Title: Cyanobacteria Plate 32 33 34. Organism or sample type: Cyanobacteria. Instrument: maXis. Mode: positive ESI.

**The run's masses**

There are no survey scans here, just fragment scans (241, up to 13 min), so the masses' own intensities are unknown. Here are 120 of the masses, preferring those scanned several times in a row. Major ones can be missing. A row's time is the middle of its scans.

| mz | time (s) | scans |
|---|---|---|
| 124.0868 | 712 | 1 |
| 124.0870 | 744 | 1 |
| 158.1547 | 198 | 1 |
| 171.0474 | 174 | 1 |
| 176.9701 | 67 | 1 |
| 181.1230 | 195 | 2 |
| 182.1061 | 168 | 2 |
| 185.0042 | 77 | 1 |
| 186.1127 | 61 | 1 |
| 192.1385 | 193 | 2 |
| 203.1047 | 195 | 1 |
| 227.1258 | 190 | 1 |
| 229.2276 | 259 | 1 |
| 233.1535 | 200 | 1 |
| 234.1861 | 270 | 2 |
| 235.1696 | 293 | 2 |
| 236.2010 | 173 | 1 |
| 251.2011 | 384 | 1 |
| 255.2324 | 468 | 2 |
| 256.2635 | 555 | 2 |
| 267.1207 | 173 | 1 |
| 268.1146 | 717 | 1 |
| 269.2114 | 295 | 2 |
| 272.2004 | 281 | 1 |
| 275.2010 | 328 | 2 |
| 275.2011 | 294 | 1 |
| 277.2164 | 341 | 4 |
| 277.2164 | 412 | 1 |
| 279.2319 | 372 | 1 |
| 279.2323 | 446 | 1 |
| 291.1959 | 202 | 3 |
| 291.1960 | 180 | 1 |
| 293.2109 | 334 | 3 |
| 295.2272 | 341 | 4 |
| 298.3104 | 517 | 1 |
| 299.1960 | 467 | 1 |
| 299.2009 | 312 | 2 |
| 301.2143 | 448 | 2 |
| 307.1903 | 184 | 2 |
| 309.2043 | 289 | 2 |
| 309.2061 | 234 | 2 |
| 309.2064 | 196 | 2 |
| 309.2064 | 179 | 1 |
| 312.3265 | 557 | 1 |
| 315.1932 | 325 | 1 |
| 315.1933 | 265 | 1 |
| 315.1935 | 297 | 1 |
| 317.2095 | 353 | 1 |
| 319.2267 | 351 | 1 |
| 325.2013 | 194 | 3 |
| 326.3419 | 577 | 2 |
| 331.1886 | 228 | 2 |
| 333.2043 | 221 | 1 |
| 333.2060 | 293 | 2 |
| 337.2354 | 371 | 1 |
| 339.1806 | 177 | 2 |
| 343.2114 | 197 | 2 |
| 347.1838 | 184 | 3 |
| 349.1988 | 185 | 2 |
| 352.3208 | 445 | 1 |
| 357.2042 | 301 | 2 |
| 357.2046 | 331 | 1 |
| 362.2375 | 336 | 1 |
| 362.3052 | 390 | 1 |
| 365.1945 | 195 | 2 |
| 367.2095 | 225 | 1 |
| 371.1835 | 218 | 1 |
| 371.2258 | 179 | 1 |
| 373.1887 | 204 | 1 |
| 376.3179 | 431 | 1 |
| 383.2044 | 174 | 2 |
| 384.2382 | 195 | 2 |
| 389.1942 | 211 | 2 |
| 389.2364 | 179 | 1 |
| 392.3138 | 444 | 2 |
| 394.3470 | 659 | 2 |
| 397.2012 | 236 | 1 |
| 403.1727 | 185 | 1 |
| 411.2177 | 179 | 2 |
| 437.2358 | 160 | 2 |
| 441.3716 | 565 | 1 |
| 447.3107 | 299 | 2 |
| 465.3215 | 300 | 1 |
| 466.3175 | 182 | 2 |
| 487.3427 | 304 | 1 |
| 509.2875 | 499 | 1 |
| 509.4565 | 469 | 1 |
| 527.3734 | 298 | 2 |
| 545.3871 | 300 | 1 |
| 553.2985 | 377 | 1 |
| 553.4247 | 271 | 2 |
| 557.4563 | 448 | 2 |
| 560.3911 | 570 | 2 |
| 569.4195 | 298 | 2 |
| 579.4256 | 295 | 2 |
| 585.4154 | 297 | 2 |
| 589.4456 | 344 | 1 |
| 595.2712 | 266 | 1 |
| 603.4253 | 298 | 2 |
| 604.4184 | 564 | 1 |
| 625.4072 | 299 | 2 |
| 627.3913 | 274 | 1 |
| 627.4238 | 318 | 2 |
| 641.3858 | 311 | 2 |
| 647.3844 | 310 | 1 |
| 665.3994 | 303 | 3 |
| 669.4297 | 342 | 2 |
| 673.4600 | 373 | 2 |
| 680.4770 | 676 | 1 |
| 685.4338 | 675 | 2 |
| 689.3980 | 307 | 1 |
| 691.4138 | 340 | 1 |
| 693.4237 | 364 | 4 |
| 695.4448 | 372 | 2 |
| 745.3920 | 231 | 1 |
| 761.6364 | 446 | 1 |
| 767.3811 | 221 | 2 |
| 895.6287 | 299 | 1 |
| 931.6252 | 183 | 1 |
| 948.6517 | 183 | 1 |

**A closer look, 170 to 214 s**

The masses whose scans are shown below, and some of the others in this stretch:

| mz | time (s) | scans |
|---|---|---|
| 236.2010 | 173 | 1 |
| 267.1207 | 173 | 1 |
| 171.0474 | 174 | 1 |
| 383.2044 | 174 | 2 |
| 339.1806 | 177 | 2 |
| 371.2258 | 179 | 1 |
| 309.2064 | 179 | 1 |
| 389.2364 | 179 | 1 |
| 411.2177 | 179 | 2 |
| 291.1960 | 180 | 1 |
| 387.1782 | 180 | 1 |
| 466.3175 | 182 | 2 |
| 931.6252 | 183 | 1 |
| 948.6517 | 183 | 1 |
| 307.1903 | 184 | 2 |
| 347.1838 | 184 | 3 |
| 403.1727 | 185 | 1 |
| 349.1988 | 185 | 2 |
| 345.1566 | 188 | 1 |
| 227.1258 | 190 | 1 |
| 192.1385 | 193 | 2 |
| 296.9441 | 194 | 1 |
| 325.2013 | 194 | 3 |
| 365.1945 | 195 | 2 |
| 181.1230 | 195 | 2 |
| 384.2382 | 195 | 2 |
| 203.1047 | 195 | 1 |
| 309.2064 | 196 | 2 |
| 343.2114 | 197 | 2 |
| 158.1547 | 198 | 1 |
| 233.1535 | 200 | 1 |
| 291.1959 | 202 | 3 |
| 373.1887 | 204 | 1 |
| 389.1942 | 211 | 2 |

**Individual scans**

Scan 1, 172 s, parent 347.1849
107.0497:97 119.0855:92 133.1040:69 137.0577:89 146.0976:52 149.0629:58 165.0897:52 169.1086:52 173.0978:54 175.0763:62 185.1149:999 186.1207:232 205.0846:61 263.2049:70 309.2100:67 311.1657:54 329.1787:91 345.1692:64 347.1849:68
Best ion formula, uncertain: C20H27O5+. Some main peaks are unassigned, so the spectrum may be mixed.

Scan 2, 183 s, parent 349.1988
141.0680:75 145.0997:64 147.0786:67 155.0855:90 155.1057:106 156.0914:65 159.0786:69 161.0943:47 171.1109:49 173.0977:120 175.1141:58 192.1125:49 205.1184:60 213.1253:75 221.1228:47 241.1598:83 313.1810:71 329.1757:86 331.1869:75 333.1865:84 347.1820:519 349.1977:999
Mass differences fit H2O to 331.1869. By mass alone: 155.0855 C12H11+.

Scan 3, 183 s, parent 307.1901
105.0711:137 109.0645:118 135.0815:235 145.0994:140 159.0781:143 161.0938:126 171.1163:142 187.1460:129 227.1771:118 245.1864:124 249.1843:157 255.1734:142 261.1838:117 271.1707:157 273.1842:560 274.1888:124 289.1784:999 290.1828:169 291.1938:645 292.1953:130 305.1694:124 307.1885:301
Ion formula C18H27O4+; adduct and structure open.

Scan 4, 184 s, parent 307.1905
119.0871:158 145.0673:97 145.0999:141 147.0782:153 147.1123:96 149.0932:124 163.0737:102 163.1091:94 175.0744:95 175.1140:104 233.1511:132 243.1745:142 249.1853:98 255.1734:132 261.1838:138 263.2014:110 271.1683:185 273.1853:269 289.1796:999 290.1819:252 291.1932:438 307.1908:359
Ion formula C18H27O4+; adduct and structure open. A better scan would help confirm this.

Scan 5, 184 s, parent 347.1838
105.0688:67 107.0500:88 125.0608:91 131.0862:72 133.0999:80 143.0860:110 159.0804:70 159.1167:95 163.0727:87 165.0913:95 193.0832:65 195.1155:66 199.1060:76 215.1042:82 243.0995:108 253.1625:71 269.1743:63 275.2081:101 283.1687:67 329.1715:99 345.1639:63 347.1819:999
Best ion formula, uncertain: C18H28NaO5+. This ion alone may not settle the call.
Peak formulas, by exact mass:
  m/z 347.1819 C18H28NaO5+ (precursor)
  m/z 329.1715 C18H26NaO4+ (H2O lost)
  m/z 269.1743 C15H25O4+ (C3H3NaO lost)
  m/z 243.0995 C13H16NaO3+ (C5H12O2 lost)
  m/z 215.1042 C12H16NaO2+ (C6H12O3 lost)
  m/z 193.0832 C9H14NaO3+ (C9H14O2 lost)
  m/z 165.0913 C10H13O2+ (C8H15NaO3 lost)
  m/z 163.0727 C8H12NaO2+ (C10H16O3 lost)
  m/z 159.1167 C12H15+ (C6H13NaO5 lost)
  m/z 159.0804 C11H11O+
  m/z 143.0860 C11H11+
  m/z 131.0862 C10H11+
  m/z 107.0500 C7H7O+
  m/z 105.0688 C8H9+

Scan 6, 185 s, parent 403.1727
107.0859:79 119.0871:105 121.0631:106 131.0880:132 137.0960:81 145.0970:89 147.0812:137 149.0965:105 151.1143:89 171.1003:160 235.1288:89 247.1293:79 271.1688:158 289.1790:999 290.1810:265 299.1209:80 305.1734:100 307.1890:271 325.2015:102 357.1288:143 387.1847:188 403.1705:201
Best ion formula, uncertain: C20H28NaO7+.
Peak formulas, by exact mass:
  m/z 403.1705 C20H28NaO7+ (precursor)
  m/z 357.1288 C18H22NaO6+ (C2H6O lost)
  m/z 271.1688 C18H23O2+ (C2H5NaO5 lost)
  m/z 247.1293 C13H20NaO3+ (C7H8O4 lost)
  m/z 235.1288 C12H20NaO3+ (C8H8O4 lost)
  m/z 171.1003 C7H16NaO3+
  m/z 149.0965 C10H13O+
  m/z 147.0812 C10H11O+
  m/z 137.0960 C9H13O+
  m/z 121.0631 C6H10NaO+
  m/z 107.0859 C8H11+

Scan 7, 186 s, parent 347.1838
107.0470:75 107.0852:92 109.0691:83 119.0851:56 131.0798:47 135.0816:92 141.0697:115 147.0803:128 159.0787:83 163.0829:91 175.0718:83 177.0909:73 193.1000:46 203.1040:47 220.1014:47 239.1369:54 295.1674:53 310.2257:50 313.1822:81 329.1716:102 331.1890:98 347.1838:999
Best ion formula, uncertain: C18H28NaO5+. This ion alone may not settle the call.
Peak formulas, by exact mass:
  m/z 347.1838 C18H28NaO5+ (precursor)
  m/z 329.1716 C18H26NaO4+ (H2O lost)
  m/z 203.1040 C11H16NaO2+ (C7H12O3 lost)
  m/z 193.1000 C15H13+
  m/z 177.0909 C11H13O2+ (C7H15NaO3 lost)
  m/z 175.0718 C9H12NaO2+ (C9H16O3 lost)
  m/z 159.0787 C9H12NaO+ (C9H16O4 lost)
  m/z 147.0803 C10H11O+
  m/z 141.0697 C11H9+
  m/z 119.0851 C9H11+
  m/z 107.0852 C8H11+
  m/z 107.0470 C5H8NaO+

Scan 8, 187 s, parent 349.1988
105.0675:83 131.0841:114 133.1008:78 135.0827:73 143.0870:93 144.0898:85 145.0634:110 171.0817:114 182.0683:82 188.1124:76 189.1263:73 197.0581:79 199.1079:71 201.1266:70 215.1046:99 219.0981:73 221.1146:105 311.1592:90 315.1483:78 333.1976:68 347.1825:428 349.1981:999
Best ion formula, uncertain: C20H29O5+. A better scan would help confirm this.

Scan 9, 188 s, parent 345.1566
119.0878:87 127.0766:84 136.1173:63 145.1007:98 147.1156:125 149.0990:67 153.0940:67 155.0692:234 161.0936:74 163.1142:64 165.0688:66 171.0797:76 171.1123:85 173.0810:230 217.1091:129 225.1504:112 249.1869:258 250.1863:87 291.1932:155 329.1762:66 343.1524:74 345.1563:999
Best ion formula, uncertain: C16H25O8+. A better scan would help confirm this.

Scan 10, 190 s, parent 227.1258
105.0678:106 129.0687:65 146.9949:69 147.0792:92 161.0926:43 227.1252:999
Best ion formula, uncertain: C10H20NaO4+.

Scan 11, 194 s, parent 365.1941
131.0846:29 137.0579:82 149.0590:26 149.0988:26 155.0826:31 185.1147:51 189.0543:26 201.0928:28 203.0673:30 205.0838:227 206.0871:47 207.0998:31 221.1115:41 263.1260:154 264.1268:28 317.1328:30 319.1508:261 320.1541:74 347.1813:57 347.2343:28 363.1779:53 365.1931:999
Best ion formula, uncertain: C18H30NaO6+.
Peak formulas, by exact mass:
  m/z 365.1931 C18H30NaO6+ (precursor)
  m/z 347.1813 C18H28NaO5+ (H2O lost)
  m/z 319.1508 C16H24NaO5+ (C2H6O lost)
  m/z 207.0998 C10H16NaO3+ (C8H14O3 lost)
  m/z 205.0838 C10H14NaO3+ (C8H16O3 lost)
  m/z 203.0673 C10H12NaO3+ (C8H18O3 lost)
  m/z 189.0543 C11H9O3+
  m/z 185.1147 C8H18NaO3+ (C10H12O3 lost)
  m/z 149.0590 C9H9O2+
  m/z 137.0579 C6H10NaO2+
  m/z 131.0846 C10H11+

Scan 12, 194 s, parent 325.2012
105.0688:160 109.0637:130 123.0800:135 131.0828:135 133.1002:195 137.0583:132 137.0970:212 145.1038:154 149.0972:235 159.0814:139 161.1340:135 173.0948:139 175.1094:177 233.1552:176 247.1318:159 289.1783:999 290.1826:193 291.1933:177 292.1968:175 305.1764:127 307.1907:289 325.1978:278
C18H29O5+; most likely C18H28O5 as [M+H]+. No structure assigned.
Peak formulas, by exact mass:
  m/z 325.1978 C18H29O5+ (precursor)
  m/z 307.1907 C18H27O4+ (H2O lost)
  m/z 289.1783 C18H25O3+ (2 H2O lost)
  m/z 247.1318 C15H19O3+
  m/z 173.0948 C12H13O+
  m/z 159.0814 C11H11O+
  m/z 137.0970 C9H13O+ (C9H16O4 lost)
  m/z 133.1002 C10H13+ (C8H16O5 lost)
  m/z 123.0800 C8H11O+
  m/z 109.0637 C7H9O+
  m/z 105.0688 C8H9+

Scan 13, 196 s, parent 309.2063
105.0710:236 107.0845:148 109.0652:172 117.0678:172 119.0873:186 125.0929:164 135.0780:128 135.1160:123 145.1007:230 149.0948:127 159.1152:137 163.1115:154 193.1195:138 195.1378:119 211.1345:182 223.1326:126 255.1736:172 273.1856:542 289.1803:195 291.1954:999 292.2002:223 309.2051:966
Ion formula C18H29O4+; adduct and structure open.
Peak formulas, by exact mass:
  m/z 309.2051 C18H29O4+ (precursor)
  m/z 291.1954 C18H27O3+ (H2O lost)
  m/z 273.1856 C18H25O2+ (2 H2O lost)
  m/z 255.1736 C18H23O+ (3 H2O lost)
  m/z 223.1326 C13H19O3+ (C5H10O lost)
  m/z 195.1378 C12H19O2+ (C6H10O2 lost)
  m/z 163.1115 C11H15O+ (C7H14O3 lost)
  m/z 145.1007 C11H13+ (C7H16O4 lost)
  m/z 135.1160 C10H15+ (C8H14O4 lost)
  m/z 109.0652 C7H9O+
  m/z 107.0845 C8H11+

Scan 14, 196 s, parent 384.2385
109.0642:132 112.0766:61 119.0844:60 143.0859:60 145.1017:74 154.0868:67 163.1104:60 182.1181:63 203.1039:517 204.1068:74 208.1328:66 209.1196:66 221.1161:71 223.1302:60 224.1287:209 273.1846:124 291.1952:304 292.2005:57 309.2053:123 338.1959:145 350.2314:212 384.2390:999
Mass differences fit C2H6O to 338.1959, C2H5NO2 to 309.2053. By mass alone: 154.0868 C8H12NO2+, 145.1017 C11H13+, 143.0859 C11H11+, 112.0766 C6H10NO+.

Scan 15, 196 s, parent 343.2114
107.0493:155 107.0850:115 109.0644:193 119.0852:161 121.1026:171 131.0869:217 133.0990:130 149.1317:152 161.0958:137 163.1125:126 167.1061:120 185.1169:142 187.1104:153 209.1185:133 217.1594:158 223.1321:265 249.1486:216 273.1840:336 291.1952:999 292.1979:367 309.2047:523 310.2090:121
Ion formula C18H31O6+; adduct and structure open. This ion alone may not settle the call.

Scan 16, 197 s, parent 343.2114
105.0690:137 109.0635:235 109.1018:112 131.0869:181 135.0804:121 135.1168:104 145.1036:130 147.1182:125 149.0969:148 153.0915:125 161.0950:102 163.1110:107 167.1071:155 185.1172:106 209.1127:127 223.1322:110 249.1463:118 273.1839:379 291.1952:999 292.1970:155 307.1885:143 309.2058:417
Ion formula C18H31O6+; adduct and structure open. This ion alone may not settle the call.

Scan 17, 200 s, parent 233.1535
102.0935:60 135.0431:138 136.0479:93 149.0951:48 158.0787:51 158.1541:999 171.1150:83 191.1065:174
Best ion formula, uncertain: C15H21O2+. Some main peaks are unassigned, so the spectrum may be mixed.

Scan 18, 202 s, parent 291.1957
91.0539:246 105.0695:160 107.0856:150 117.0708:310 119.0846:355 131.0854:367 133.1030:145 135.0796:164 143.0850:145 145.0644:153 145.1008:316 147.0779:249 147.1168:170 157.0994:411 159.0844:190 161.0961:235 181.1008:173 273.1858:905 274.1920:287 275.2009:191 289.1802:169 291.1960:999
Ion formula C18H27O3+; adduct and structure open.
Peak formulas, by exact mass:
  m/z 291.1960 C18H27O3+ (precursor)
  m/z 273.1858 C18H25O2+ (H2O lost)
  m/z 161.0961 C11H13O+ (C7H14O2 lost)
  m/z 147.1168 C11H15+ (C7H12O3 lost)
  m/z 145.1008 C11H13+ (C7H14O3 lost)
  m/z 145.0644 C10H9O+ (C8H18O2 lost)
  m/z 143.0850 C11H11+ (C7H16O3 lost)
  m/z 135.0796 C9H11O+ (C9H16O2 lost)
  m/z 131.0854 C10H11+ (C8H16O3 lost)
  m/z 119.0846 C9H11+ (C9H16O3 lost)
  m/z 117.0708 C9H9+ (C9H18O3 lost)
  m/z 107.0856 C8H11+ (C10H16O3 lost)
  m/z 105.0695 C8H9+ (C10H18O3 lost)
  m/z 91.0539 C7H7+
Chance of each structure:
  Ecklonialactone A, CCC1OC(=O)CCCCC=CCC=CC2C1CC1OC12 as [M+H]+ (9%)
  cymatherelactone, CCC1OC(=O)CCCCC=CC2C(CC3OC32)C2CC12 as [M+H]+ (4%)
  9-J1-PhytoP, CCC1C(=O)C=CC1C=CC(O)CCCCCCCC(=O)O as [M+H-H2O]+ (3%)
  other (84%)

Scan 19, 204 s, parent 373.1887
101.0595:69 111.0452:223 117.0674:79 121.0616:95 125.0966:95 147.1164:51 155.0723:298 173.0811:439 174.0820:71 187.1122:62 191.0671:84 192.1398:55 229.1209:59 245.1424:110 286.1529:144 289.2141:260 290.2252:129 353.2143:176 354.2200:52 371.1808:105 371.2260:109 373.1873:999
Best ion formula, uncertain: C18H29O8+. A better scan would help confirm this.

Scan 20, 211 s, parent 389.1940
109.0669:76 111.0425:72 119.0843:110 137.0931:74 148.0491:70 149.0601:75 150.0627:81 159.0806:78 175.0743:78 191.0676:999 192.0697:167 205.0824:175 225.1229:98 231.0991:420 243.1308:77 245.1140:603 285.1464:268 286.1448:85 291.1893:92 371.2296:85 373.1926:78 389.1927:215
Best ion formula, uncertain: C20H30NaO6+.
Peak formulas, by exact mass:
  m/z 389.1927 C20H30NaO6+ (precursor)
  m/z 285.1464 C16H22NaO3+ (C4H8O3 lost)
  m/z 245.1140 C13H18NaO3+ (C7H12O3 lost)
  m/z 231.0991 C12H16NaO3+ (C8H14O3 lost)
  m/z 205.0824 C10H14NaO3+ (C10H16O3 lost)
  m/z 191.0676 C9H12NaO3+ (C11H18O3 lost)
  m/z 175.0743 C11H11O2+
  m/z 159.0806 C11H11O+
  m/z 149.0601 C9H9O2+
  m/z 137.0931 C7H14NaO+
  m/z 111.0425 C4H8NaO2+

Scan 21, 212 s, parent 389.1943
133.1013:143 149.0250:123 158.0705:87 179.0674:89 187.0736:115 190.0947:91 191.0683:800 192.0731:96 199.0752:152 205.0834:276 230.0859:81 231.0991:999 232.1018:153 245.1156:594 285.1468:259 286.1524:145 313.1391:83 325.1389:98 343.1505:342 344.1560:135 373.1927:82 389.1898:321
Best ion formula, uncertain: C20H30NaO6+. A better scan would help confirm this.
Peak formulas, by exact mass:
  m/z 389.1898 C20H30NaO6+ (precursor)
  m/z 343.1505 C18H24NaO5+ (C2H6O lost)
  m/z 313.1391 C17H22NaO4+ (C3H8O2 lost)
  m/z 286.1524 C16H23NaO3+•
  m/z 231.0991 C12H16NaO3+ (C8H14O3 lost)
  m/z 205.0834 C10H14NaO3+ (C10H16O3 lost)
  m/z 199.0752 C13H11O2+
  m/z 191.0683 C9H12NaO3+ (C11H18O3 lost)
  m/z 187.0736 C10H12NaO2+
  m/z 179.0674 C8H12NaO3+
  m/z 133.1013 C10H13+

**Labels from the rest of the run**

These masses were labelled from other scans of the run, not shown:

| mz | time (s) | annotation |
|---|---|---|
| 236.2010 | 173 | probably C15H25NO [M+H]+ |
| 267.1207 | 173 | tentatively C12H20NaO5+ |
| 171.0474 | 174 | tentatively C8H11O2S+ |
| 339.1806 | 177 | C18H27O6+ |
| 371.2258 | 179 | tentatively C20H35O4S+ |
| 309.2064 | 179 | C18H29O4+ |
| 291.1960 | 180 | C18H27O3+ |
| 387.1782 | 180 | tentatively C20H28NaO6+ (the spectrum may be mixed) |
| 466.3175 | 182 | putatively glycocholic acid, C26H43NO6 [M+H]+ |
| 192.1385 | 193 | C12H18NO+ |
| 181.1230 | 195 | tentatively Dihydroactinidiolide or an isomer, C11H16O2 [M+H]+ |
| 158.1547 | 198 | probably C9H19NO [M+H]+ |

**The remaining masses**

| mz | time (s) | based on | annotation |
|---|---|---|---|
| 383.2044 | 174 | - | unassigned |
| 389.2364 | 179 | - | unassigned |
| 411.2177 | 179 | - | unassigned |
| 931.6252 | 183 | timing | probably [2M+H]+ of the molecule that gives 466.3175 (putatively glycocholic acid) |
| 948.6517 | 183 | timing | probably [2M+NH4]+ of the molecule that gives 466.3175 (putatively glycocholic acid) |
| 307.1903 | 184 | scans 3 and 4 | probably C18H27O4+ |
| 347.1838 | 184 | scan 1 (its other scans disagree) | tentatively C20H27O5+ (the spectrum may be mixed) |
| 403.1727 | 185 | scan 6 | tentatively C20H28NaO7+ |
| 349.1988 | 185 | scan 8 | tentatively C20H29O5+ |
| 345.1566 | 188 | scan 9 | tentatively C16H25O8+ |
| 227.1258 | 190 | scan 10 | tentatively C10H20NaO4+ |
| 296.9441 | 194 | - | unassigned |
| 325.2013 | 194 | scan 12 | probably C18H28O5 [M+H]+ |
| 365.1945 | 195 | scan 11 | tentatively C18H30NaO6+ |
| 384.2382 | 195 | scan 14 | unassigned |
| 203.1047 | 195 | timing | probably [M+Na]+ of the molecule that gives 181.1230 (tentatively Dihydroactinidiolide or an isomer) |
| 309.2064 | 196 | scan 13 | C18H29O4+ |
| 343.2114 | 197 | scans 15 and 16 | probably C18H31O6+ |
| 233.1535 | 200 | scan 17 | tentatively C15H21O2+ (the spectrum may be mixed) |
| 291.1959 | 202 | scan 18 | C18H27O3+ |
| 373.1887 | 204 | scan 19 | tentatively C18H29O8+ |
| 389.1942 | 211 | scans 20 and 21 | tentatively C20H30NaO6+ |

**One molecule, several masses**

- At 182 s, 3 masses probably come from one molecule, putatively glycocholic acid (C26H43NO6): 466.3175 [M+H]+, 931.6252 [2M+H]+ and 948.6517 [2M+NH4]+.
- At 195 s, 2 masses probably come from one molecule, tentatively Dihydroactinidiolide or an isomer (C11H16O2): 181.1230 [M+H]+ and 203.1047 [M+Na]+.